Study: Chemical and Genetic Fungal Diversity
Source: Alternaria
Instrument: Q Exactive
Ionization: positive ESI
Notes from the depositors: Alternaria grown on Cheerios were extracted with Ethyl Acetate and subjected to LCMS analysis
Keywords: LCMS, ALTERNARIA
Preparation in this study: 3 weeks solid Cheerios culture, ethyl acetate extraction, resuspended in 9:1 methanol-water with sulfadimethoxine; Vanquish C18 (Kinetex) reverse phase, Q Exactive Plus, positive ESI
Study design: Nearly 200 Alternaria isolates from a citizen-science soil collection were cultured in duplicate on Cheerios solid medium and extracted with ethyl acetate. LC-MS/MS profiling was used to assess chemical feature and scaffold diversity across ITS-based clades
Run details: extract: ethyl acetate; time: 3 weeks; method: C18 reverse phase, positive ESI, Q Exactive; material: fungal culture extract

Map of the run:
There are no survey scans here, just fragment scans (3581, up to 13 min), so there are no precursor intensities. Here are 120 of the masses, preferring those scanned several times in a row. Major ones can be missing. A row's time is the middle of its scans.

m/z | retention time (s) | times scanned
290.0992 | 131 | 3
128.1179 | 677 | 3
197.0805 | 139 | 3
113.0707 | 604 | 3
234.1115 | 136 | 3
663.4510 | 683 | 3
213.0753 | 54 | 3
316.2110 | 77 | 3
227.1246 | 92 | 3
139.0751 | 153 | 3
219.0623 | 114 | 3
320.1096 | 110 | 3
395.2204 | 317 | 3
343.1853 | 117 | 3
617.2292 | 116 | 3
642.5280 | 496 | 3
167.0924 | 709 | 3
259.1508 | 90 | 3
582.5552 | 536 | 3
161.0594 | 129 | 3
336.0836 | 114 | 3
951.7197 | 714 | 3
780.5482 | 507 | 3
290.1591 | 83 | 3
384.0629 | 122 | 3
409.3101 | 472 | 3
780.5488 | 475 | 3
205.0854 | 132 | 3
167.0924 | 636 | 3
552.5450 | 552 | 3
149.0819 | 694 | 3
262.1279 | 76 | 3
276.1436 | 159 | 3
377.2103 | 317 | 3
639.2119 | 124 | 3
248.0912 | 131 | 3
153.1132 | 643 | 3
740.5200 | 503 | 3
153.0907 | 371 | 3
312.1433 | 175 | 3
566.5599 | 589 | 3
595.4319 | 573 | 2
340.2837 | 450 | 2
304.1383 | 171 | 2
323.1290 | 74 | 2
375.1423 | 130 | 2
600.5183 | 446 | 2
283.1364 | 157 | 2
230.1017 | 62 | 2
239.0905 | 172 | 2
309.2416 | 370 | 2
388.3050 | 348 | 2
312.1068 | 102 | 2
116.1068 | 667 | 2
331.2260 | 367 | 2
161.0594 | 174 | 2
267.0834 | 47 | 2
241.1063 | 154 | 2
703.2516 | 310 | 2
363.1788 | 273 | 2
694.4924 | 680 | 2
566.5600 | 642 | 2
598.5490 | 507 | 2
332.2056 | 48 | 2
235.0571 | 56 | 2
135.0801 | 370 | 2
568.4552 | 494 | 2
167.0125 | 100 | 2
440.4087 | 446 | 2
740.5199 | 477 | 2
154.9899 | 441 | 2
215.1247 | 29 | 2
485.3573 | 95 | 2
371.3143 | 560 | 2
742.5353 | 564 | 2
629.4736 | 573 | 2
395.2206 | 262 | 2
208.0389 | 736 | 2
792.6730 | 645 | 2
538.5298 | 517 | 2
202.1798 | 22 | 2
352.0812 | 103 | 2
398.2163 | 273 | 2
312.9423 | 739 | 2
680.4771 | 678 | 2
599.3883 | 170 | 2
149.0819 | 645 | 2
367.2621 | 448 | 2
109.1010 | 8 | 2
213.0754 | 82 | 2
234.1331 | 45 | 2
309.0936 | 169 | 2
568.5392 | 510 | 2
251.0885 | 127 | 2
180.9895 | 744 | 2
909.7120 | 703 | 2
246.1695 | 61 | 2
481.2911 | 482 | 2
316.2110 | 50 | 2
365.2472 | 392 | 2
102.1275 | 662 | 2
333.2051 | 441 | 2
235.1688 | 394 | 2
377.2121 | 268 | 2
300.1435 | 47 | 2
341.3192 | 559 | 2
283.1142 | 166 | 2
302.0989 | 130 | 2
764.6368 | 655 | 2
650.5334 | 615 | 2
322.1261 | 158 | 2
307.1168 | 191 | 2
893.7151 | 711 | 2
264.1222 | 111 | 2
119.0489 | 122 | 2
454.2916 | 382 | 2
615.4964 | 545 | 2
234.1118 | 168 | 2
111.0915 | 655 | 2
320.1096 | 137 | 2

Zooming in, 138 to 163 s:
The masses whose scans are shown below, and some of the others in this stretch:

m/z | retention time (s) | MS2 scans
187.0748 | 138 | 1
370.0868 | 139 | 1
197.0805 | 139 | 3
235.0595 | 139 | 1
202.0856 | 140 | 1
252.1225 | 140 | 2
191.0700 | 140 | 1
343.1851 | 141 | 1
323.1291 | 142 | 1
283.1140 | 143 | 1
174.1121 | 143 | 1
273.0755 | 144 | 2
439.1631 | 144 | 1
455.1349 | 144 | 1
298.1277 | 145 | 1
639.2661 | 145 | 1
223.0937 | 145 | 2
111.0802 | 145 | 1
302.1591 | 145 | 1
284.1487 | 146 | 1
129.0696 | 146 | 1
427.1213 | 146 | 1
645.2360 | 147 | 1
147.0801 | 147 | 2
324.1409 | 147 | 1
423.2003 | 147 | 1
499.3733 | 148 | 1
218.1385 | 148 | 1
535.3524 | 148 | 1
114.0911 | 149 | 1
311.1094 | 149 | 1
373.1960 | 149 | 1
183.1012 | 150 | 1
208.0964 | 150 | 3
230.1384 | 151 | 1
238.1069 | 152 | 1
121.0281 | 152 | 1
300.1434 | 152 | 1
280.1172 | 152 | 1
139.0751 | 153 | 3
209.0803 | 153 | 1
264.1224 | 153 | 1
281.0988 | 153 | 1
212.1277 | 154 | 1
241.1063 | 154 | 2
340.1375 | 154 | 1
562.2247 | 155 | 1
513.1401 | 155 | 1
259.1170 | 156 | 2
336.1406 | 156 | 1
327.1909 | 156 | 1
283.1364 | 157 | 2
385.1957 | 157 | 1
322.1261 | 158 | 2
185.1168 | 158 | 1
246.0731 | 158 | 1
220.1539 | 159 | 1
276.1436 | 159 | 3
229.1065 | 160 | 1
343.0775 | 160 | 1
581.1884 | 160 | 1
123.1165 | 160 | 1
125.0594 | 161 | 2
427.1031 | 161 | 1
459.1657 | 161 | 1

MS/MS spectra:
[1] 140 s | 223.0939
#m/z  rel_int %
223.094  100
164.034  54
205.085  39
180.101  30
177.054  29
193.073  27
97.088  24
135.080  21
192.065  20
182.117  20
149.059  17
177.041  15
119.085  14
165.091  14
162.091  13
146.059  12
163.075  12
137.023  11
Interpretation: Ion formula probably C10H16NaO4+. This scan alone may not settle the call.

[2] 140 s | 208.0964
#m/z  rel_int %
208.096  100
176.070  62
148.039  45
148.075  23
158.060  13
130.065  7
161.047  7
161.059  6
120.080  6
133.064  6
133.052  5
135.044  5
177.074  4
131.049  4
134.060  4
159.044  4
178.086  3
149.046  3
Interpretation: Ion C11H14NO3+, likely [M+H]+ of C11H13NO3; structure open. Confidence 0.81.
Annotated peaks:
- 208.096 precursor
- 178.086 C10H12NO2+ loss of CH2O
- 176.070 C10H10NO2+ loss of CH4O
- 161.059 C10H9O2+ loss of CH5NO
- 161.047 C9H7NO2+•
- 159.044 C10H7O2+
- 158.060 C10H8NO+
- 148.075 C9H10NO+ loss of C2H4O2
- 148.039 C8H6NO2+ loss of C3H8O
- 135.044 C8H7O2+ loss of C3H7NO
- 134.060 C8H8NO+ loss of C3H6O2
- 133.064 C9H9O+ loss of C2H5NO2
- 131.049 C9H7O+ loss of C2H7NO2
- 130.065 C9H8N+ loss of C2H6O3
- 120.080 C8H10N+ loss of C3H4O3

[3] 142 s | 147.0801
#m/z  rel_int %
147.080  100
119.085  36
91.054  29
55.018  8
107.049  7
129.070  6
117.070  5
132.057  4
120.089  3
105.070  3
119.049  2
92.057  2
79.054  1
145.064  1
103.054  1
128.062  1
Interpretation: Ion formula C10H11O+; adduct and structure open. Confidence 1.00.
Annotated peaks:
- 147.080 precursor
- 132.057 C9H8O+•
- 129.070 C10H9+ loss of H2O
- 119.085 C9H11+ loss of CO
- 119.049 C8H7O+ loss of C2H4
- 117.070 C9H9+ loss of CH2O
- 107.049 C7H7O+ loss of C3H4
- 105.070 C8H9+ loss of C2H2O
- 91.054 C7H7+ loss of C3H4O
- 55.018 C3H3O+ loss of C7H8

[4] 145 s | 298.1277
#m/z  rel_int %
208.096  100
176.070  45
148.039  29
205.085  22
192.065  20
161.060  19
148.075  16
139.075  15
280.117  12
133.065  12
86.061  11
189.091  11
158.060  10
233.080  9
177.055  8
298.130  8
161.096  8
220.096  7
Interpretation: Tentatively Triticone E, CCC=C1C=CC(=O)C(O)C12C(=O)N(OC)C(C)(O)C2O (C14H19NO6, [M+H]+). Confidence 0.51.
Annotated peaks:
- 298.130 precursor
- 280.117 C14H18NO5+ loss of H2O
- 233.080 C13H13O4+
- 220.096 C12H14NO3+ loss of C2H6O3
- 208.096 C11H14NO3+ loss of C3H6O3
- 205.085 C12H13O3+ loss of C2H7NO3
- 192.065 C10H10NO3+
- 189.091 C12H13O2+
- 177.055 C10H9O3+
- 176.070 C10H10NO2+
- 161.096 C11H13O+
- 161.060 C10H9O2+
- 158.060 C10H8NO+
- 148.075 C9H10NO+
- 148.039 C8H6NO2+
- 139.075 C8H11O2+
- 133.065 C9H9O+
- 86.061 C4H8NO+
Ranked candidates for C14H19NO6 [M+H]+:
- Triticone E, CCC=C1C=CC(=O)C(O)C12C(=O)N(OC)C(C)(O)C2O (51%)
- other (49%)

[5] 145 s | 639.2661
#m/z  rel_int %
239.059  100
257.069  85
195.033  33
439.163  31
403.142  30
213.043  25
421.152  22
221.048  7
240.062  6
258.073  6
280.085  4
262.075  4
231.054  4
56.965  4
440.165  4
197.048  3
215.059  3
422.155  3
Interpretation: Formula C35H37F3N2O6 ([M+H]+), rings plus double bonds: 17. No structure assigned.
Annotated peaks:
- 421.152 C25H20F3N2O+

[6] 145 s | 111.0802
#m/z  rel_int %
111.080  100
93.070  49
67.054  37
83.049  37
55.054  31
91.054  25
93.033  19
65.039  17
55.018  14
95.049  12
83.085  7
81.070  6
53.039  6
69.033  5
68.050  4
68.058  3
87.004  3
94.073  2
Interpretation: Ion formula C7H11O+; adduct and structure open. Confidence 1.00.
Annotated peaks:
- 111.080 precursor
- 95.049 C6H7O+ loss of CH4
- 93.070 C7H9+ loss of H2O
- 83.085 C6H11+ loss of CO
- 83.049 C5H7O+ loss of C2H4
- 81.070 C6H9+ loss of CH2O
- 69.033 C4H5O+ loss of C3H6
- 67.054 C5H7+ loss of C2H4O
- 65.039 C5H5+ loss of C2H6O
- 55.054 C4H7+ loss of C3H4O
- 55.018 C3H3O+ loss of C4H8
- 53.039 C4H5+ loss of C3H6O

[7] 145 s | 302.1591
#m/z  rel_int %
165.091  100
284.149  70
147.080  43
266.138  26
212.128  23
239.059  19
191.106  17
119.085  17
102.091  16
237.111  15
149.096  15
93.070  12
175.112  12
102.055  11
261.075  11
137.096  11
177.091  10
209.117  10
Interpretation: Ion formula C14H24NO6+; adduct and structure open. Confidence 0.99.
Annotated peaks:
- 284.149 C14H22NO5+ loss of H2O
- 266.138 C14H20NO4+ loss of 2 H2O
- 237.111 C13H17O4+
- 212.128 C11H18NO3+ loss of C3H6O3
- 209.117 C12H17O3+ loss of C2H7NO3
- 191.106 C12H15O2+
- 177.091 C11H13O2+
- 175.112 C12H15O+
- 165.091 C10H13O2+
- 149.096 C10H13O+
- 147.080 C10H11O+
- 137.096 C9H13O+
- 119.085 C9H11+
- 102.091 C5H12NO+
- 102.055 C4H8NO2+
- 93.070 C7H9+

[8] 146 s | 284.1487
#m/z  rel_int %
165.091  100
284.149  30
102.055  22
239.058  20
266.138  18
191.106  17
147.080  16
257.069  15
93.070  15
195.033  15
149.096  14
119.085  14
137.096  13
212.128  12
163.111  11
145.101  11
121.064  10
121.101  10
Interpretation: Ion formula C14H22NO5+; adduct and structure open. Confidence 0.94.
Annotated peaks:
- 284.149 precursor
- 266.138 C14H20NO4+ loss of H2O
- 212.128 C11H18NO3+ loss of C3H4O2
- 191.106 C12H15O2+ loss of C2H7NO3
- 165.091 C10H13O2+
- 163.111 C11H15O+
- 149.096 C10H13O+
- 147.080 C10H11O+
- 145.101 C11H13+
- 137.096 C9H13O+
- 121.064 C8H9O+
- 119.085 C9H11+
- 102.055 C4H8NO2+
- 93.070 C7H9+

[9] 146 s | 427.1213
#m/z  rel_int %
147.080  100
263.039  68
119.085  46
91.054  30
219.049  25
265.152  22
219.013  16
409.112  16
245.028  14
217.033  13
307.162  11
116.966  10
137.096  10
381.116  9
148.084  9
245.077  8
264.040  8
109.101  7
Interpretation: Mass differences fit H2O to 409.112. By mass alone: 137.096 C9H13O+, 119.085 C9H11+, 109.101 C8H13+, 91.054 C7H7+. Often a marker: 91.054 (benzyl or tropylium); isomers are possible. Candidate ion formulas, none certain: C18H20N4NaO7+ 0.17. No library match.

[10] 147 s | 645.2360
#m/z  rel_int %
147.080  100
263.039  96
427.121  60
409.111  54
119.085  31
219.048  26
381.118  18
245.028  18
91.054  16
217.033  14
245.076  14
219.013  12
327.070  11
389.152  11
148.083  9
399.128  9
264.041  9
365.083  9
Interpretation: By mass alone: 119.085 C9H11+, 91.054 C7H7+. Often a marker: 91.054 (benzyl or tropylium); isomers are possible. Formula: undetermined. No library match.

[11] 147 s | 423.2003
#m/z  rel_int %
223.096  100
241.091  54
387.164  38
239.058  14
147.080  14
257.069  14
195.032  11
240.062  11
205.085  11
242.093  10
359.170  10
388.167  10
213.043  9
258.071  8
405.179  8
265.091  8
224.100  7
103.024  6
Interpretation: Ion formula probably C22H31O8+. Confidence 0.83.
Annotated peaks:
- 359.170 C17H27O8+ loss of C5H4
- 265.091 C10H17O8+
- 241.091 C8H17O8+
- 240.062 C11H12O6+•
- 223.096 C12H15O4+
- 205.085 C12H13O3+
- 147.080 C10H11O+

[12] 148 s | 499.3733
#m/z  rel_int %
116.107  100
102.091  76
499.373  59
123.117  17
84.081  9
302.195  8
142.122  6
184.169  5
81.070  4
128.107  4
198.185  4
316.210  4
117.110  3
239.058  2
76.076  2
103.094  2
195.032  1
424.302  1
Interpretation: Ion C27H51N2O6+, likely [M+H]+ of C27H50N2O6; structure open. Confidence 0.97.
Annotated peaks:
- 499.373 precursor
- 302.195 C15H28NO5+
- 184.169 C11H22NO+
- 142.122 C8H16NO+
- 123.117 C9H15+
- 116.107 C6H14NO+
- 102.091 C5H12NO+
- 84.081 C5H10N+
- 81.070 C6H9+

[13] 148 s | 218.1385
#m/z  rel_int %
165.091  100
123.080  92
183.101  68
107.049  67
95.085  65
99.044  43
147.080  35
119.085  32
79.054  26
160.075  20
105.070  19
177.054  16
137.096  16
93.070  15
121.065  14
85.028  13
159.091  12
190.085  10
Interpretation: Ion C10H20NO4+, likely [M+NH4]+ of C10H16O4; structure open. Confidence 0.95.
Annotated peaks:
- 183.101 C10H15O3+ loss of H2O + NH3
- 165.091 C10H13O2+ loss of 2 H2O + NH3
- 147.080 C10H11O+
- 137.096 C9H13O+
- 123.080 C8H11O+
- 121.065 C8H9O+
- 119.085 C9H11+
- 107.049 C7H7O+
- 105.070 C8H9+
- 99.044 C5H7O2+
- 95.085 C7H11+
- 93.070 C7H9+
- 85.028 C4H5O2+
- 79.054 C6H7+

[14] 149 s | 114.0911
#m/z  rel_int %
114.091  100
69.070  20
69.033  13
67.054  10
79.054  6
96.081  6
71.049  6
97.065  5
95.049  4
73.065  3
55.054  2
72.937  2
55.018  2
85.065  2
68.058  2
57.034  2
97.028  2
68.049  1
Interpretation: Ion formula C6H12NO+; adduct and structure open. Confidence 1.00.
Annotated peaks:
- 114.091 precursor
- 97.065 C6H9O+ loss of NH3
- 96.081 C6H10N+ loss of H2O
- 85.065 C5H9O+ loss of CH3N
- 79.054 C6H7+ loss of H2O + NH3
- 73.065 C4H9O+ loss of C2H3N
- 71.049 C4H7O+ loss of C2H5N
- 69.070 C5H9+ loss of CH3NO
- 69.033 C4H5O+ loss of C2H7N
- 68.049 C4H6N+ loss of C2H6O
- 67.054 C5H7+ loss of CH5NO
- 57.034 C3H5O+ loss of C3H7N
- 55.054 C4H7+ loss of C2H5NO
- 55.018 C3H3O+ loss of C3H9N

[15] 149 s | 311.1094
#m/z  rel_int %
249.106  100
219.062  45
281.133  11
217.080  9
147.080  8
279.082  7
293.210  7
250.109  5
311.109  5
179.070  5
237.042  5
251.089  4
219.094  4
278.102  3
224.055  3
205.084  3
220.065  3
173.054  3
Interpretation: Formula: undetermined. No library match.

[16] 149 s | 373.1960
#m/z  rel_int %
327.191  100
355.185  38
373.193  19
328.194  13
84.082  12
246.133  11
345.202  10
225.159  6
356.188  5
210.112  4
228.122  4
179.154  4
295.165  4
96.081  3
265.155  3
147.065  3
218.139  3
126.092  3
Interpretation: Ion C17H29N2O7+, likely [M+H]+ of C17H28N2O7; structure open. Confidence 0.94.
Annotated peaks:
- 373.193 precursor
- 355.185 C17H27N2O6+ loss of H2O
- 345.202 C16H29N2O6+ loss of CO
- 327.191 C16H27N2O5+ loss of CH2O2
- 295.165 C15H23N2O4+ loss of C2H6O3
- 246.133 C11H20NO5+
- 228.122 C11H18NO4+
- 225.159 C12H21N2O2+
- 210.112 C11H16NO3+
- 179.154 C11H19N2+
- 84.082 C5H10N+

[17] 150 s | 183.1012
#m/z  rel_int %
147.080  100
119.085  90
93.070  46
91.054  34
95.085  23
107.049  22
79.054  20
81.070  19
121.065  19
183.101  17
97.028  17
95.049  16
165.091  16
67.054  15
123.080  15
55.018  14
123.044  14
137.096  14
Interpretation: Ion formula C10H15O3+; adduct and structure open. Confidence 1.00.
Annotated peaks:
- 183.101 precursor
- 165.091 C10H13O2+ loss of H2O
- 147.080 C10H11O+ loss of 2 H2O
- 137.096 C9H13O+ loss of CH2O2
- 123.080 C8H11O+ loss of C2H4O2
- 123.044 C7H7O2+ loss of C3H8O
- 121.065 C8H9O+ loss of C2H6O2
- 119.085 C9H11+ loss of CH2O2 + H2O
- 107.049 C7H7O+ loss of C3H8O2
- 97.028 C5H5O2+ loss of C5H10O
- 95.085 C7H11+ loss of C3H4O3
- 95.049 C6H7O+ loss of C4H8O2
- 93.070 C7H9+ loss of C3H6O3
- 91.054 C7H7+ loss of C3H8O3
- 81.070 C6H9+
- 79.054 C6H7+
- 67.054 C5H7+
- 55.018 C3H3O+

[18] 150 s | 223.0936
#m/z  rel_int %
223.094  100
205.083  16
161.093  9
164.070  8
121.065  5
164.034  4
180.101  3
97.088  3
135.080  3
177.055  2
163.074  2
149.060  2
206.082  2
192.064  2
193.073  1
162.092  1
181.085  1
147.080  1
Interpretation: Ion formula C10H16NaO4+; adduct and structure open. Confidence 0.90.
Annotated peaks:
- 223.094 precursor
- 205.083 C10H14NaO3+ loss of H2O
- 181.085 C10H13O3+
- 163.074 C10H11O2+
- 161.093 C9H14NaO+ loss of CH2O3
- 149.060 C9H9O2+
- 147.080 C10H11O+
- 135.080 C9H11O+
- 121.065 C8H9O+

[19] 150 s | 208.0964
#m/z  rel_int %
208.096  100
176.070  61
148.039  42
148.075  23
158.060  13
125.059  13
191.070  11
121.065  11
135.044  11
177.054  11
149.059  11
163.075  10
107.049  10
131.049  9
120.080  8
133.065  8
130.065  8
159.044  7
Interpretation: Ion formula C11H14NO3+; adduct and structure open. Confidence 1.00.
Annotated peaks:
- 208.096 precursor
- 191.070 C11H11O3+ loss of NH3
- 177.054 C10H9O3+ loss of CH5N
- 176.070 C10H10NO2+ loss of CH4O
- 163.075 C10H11O2+ loss of CH3NO
- 159.044 C10H7O2+
- 158.060 C10H8NO+
- 149.059 C9H9O2+ loss of C2H5NO
- 148.075 C9H10NO+ loss of C2H4O2
- 148.039 C8H6NO2+ loss of C3H8O
- 135.044 C8H7O2+ loss of C3H7NO
- 133.065 C9H9O+ loss of C2H5NO2
- 131.049 C9H7O+ loss of C2H7NO2
- 130.065 C9H8N+ loss of C2H6O3
- 125.059 C7H9O2+ loss of C4H5NO
- 121.065 C8H9O+ loss of C3H5NO2
- 120.080 C8H10N+ loss of C3H4O3
- 107.049 C7H7O+

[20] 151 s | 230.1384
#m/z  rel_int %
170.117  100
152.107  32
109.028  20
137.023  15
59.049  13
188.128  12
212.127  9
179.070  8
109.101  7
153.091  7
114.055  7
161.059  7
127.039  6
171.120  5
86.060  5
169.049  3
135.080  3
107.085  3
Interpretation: Ion formula C11H20NO4+; adduct and structure open. Confidence 1.00.
Annotated peaks:
- 212.127 C11H18NO3+ loss of H2O
- 188.128 C9H18NO3+ loss of C2H2O
- 170.117 C9H16NO2+ loss of C2H4O2
- 153.091 C9H13O2+ loss of C2H7NO2
- 152.107 C9H14NO+ loss of C2H6O3
- 127.039 C6H7O3+
- 114.055 C5H8NO2+
- 109.101 C8H13+
- 109.028 C6H5O2+
- 86.060 C4H8NO+
- 59.049 C3H7O+

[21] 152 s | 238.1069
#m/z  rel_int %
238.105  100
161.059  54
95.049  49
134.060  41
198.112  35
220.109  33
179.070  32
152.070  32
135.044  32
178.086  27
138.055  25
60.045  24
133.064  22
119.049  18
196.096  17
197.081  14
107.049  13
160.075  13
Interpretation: Ion formula C12H16NO4+; adduct and structure open. Confidence 0.99.
Annotated peaks:
- 238.105 precursor
- 197.081 C10H13O4+ loss of C2H3N
- 196.096 C10H14NO3+ loss of C2H2O
- 179.070 C10H11O3+ loss of C2H5NO
- 178.086 C10H12NO2+ loss of C2H4O2
- 161.059 C10H9O2+ loss of C2H7NO2
- 160.075 C10H10NO+ loss of C2H6O3
- 152.070 C8H10NO2+ loss of C4H6O2
- 138.055 C7H8NO2+
- 135.044 C8H7O2+
- 134.060 C8H8NO+
- 133.064 C9H9O+
- 119.049 C8H7O+
- 107.049 C7H7O+
- 95.049 C6H7O+
- 60.045 C2H6NO+

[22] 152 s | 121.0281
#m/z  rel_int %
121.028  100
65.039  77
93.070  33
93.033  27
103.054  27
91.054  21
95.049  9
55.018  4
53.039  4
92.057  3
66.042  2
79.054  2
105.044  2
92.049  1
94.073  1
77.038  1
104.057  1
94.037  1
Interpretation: Ion formula C7H5O2+; adduct and structure open. Confidence 0.97.
Annotated peaks:
- 121.028 precursor
- 93.033 C6H5O+ loss of CO
- 65.039 C5H5+ loss of C2O2
- 55.018 C3H3O+ loss of C4H2O

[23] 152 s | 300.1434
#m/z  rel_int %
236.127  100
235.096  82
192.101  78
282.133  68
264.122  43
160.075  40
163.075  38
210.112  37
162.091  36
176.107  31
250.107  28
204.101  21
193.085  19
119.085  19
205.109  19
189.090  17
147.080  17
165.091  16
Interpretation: Ion C14H22NO6+, likely [M+H]+ of C14H21NO6; structure open. Confidence 0.95.
Annotated peaks:
- 282.133 C14H20NO5+ loss of H2O
- 264.122 C14H18NO4+ loss of 2 H2O
- 250.107 C13H16NO4+
- 236.127 C13H18NO3+ loss of CH2O2 + H2O
- 235.096 C13H15O4+
- 210.112 C11H16NO3+ loss of C3H6O3
- 205.109 C12H15NO2+•
- 204.101 C12H14NO2+
- 193.085 C11H13O3+
- 192.101 C11H14NO2+
- 189.090 C12H13O2+
- 176.107 C11H14NO+
- 165.091 C10H13O2+
- 163.075 C10H11O2+
- 162.091 C10H12NO+
- 160.075 C10H10NO+
- 147.080 C10H11O+
- 119.085 C9H11+

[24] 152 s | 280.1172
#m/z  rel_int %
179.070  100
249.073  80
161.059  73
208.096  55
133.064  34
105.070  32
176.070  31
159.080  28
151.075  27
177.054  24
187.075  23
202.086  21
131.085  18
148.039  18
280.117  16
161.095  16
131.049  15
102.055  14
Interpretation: Ion formula C14H18NO5+; adduct and structure open. Confidence 0.99.
Annotated peaks:
- 280.117 precursor
- 208.096 C11H14NO3+ loss of C3H4O2
- 202.086 C12H12NO2+ loss of C2H6O3
- 187.075 C12H11O2+ loss of C2H7NO3
- 179.070 C10H11O3+
- 177.054 C10H9O3+
- 176.070 C10H10NO2+
- 161.095 C11H13O+
- 161.059 C10H9O2+
- 159.080 C11H11O+
- 151.075 C9H11O2+
- 148.039 C8H6NO2+
- 133.064 C9H9O+
- 131.085 C10H11+
- 131.049 C9H7O+
- 105.070 C8H9+
- 102.055 C4H8NO2+
Ranked candidates:
- C=C1C(O)C2(C(=O)N1OC)C(=CCC)C=CC(=O)C2O as [M+H]+ (32%)
- CCC=C1C=CC(=O)C(O)C12C(=O)N(OC)C1(C)OC21 as [M+H]+ (8%)
- CC=CC1C=CC(=O)C(O)C12C(=O)N(OC)C(C)(O)C2O as [M+H-H2O]+ (4%)
- other (56%)

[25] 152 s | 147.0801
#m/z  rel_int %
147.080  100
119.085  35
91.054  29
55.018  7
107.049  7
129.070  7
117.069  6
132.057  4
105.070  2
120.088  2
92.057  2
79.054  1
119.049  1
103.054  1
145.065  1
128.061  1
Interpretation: Ion formula C10H11O+; adduct and structure open. Confidence 1.00.
Annotated peaks:
- 147.080 precursor
- 132.057 C9H8O+•
- 129.070 C10H9+ loss of H2O
- 119.085 C9H11+ loss of CO
- 117.069 C9H9+ loss of CH2O
- 107.049 C7H7O+ loss of C3H4
- 105.070 C8H9+ loss of C2H2O
- 91.054 C7H7+ loss of C3H4O
- 79.054 C6H7+ loss of C4H4O
- 55.018 C3H3O+ loss of C7H8

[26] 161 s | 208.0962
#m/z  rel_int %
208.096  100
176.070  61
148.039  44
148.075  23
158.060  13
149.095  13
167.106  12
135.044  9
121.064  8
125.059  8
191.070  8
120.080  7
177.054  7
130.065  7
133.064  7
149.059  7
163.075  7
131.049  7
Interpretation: Ion formula C11H14NO3+; adduct and structure open. Confidence 1.00.
Annotated peaks:
- 208.096 precursor
- 191.070 C11H11O3+ loss of NH3
- 177.054 C10H9O3+ loss of CH5N
- 176.070 C10H10NO2+ loss of CH4O
- 163.075 C10H11O2+ loss of CH3NO
- 158.060 C10H8NO+
- 149.095 C10H13O+ loss of CHNO2
- 149.059 C9H9O2+ loss of C2H5NO
- 148.075 C9H10NO+ loss of C2H4O2
- 148.039 C8H6NO2+ loss of C3H8O
- 135.044 C8H7O2+ loss of C3H7NO
- 133.064 C9H9O+ loss of C2H5NO2
- 131.049 C9H7O+ loss of C2H7NO2
- 130.065 C9H8N+ loss of C2H6O3
- 125.059 C7H9O2+ loss of C4H5NO
- 121.064 C8H9O+ loss of C3H5NO2
- 120.080 C8H10N+ loss of C3H4O3

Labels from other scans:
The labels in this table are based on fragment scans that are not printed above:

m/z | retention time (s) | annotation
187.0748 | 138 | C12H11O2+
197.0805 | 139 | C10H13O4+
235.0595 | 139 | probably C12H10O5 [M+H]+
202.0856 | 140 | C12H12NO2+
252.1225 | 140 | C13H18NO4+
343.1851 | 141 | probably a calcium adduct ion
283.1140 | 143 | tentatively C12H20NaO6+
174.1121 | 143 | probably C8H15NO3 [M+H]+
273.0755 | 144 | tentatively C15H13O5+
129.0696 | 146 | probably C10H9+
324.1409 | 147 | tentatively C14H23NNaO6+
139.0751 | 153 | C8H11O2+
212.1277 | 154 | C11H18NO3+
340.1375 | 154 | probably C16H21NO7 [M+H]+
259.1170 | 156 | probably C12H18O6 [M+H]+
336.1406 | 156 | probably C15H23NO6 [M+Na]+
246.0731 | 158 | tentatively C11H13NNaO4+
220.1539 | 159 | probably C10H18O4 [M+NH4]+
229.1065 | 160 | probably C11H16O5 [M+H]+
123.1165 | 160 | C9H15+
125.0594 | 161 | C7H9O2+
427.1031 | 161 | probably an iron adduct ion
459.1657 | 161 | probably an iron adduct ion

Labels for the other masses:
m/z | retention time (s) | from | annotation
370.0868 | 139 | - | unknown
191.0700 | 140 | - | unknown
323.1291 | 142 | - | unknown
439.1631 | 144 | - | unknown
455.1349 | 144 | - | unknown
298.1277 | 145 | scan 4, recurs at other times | tentatively Triticone E, C14H19NO6 [M+H]+ (perhaps background, or a peak's tail)
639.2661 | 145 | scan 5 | probably C35H37F3N2O6 [M+H]+
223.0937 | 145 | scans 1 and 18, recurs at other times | tentatively C10H16NaO4+ (perhaps background, or a peak's tail)
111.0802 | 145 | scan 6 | C7H11O+
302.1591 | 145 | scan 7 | C14H24NO6+
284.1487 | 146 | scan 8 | C14H22NO5+
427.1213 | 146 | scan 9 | unknown
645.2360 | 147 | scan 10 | unknown
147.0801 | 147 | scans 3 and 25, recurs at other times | C10H11O+ (perhaps background, or a peak's tail)
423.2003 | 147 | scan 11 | tentatively C22H31O8+
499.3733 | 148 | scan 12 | probably C27H50N2O6 [M+H]+
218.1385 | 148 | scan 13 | probably C10H16O4 [M+NH4]+
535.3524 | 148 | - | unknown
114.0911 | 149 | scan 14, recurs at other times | C6H12NO+ (perhaps background, or a peak's tail)
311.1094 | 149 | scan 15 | unknown
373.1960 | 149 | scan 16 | probably C17H28N2O7 [M+H]+
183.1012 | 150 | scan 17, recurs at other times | C10H15O3+ (perhaps background, or a peak's tail)
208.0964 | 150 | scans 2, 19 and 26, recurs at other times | probably C11H13NO3 [M+H]+ (perhaps background, or a peak's tail)
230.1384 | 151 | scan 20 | C11H20NO4+
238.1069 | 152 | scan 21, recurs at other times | C12H16NO4+ (perhaps background, or a peak's tail)
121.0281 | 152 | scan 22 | C7H5O2+
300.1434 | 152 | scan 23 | probably C14H21NO6 [M+H]+
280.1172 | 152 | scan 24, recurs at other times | C14H18NO5+ (perhaps background, or a peak's tail)
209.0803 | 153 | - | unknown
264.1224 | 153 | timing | probably [M+H-2H2O]+ of the molecule that gives 300.1434 (C14H21NO6)
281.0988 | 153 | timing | probably [M+Na]+ of the molecule that gives 259.1170 (C12H18O6)
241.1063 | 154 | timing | probably [M+H-H2O]+ of the molecule that gives 259.1170 (C12H18O6)
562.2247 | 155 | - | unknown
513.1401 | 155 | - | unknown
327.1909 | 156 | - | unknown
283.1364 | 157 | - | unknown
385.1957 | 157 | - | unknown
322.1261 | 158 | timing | probably [M+H-H2O]+ of the molecule that gives 340.1375 (C16H21NO7)
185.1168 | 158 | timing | probably [M+H-H2O]+ of the molecule that gives 220.1539 (C10H18O4)
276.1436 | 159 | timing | probably [M+NH4]+ of the molecule that gives 259.1170 (C12H18O6)
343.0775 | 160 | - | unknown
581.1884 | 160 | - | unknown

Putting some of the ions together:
- At 152 s, 2 masses probably come from one molecule, C14H21NO6: 300.1434 [M+H]+ and 264.1224 [M+H-2H2O]+.
- At 154 s, 2 masses probably come from one molecule, C16H21NO7: 340.1375 [M+H]+ and 322.1261 [M+H-H2O]+.
- At 156 s, 4 masses probably come from one molecule, C12H18O6: 259.1170 [M+H]+, 281.0988 [M+Na]+, 276.1436 [M+NH4]+ and 241.1063 [M+H-H2O]+.
- At 159 s, 2 masses probably come from one molecule, C10H18O4: 220.1539 [M+NH4]+ and 185.1168 [M+H-H2O]+.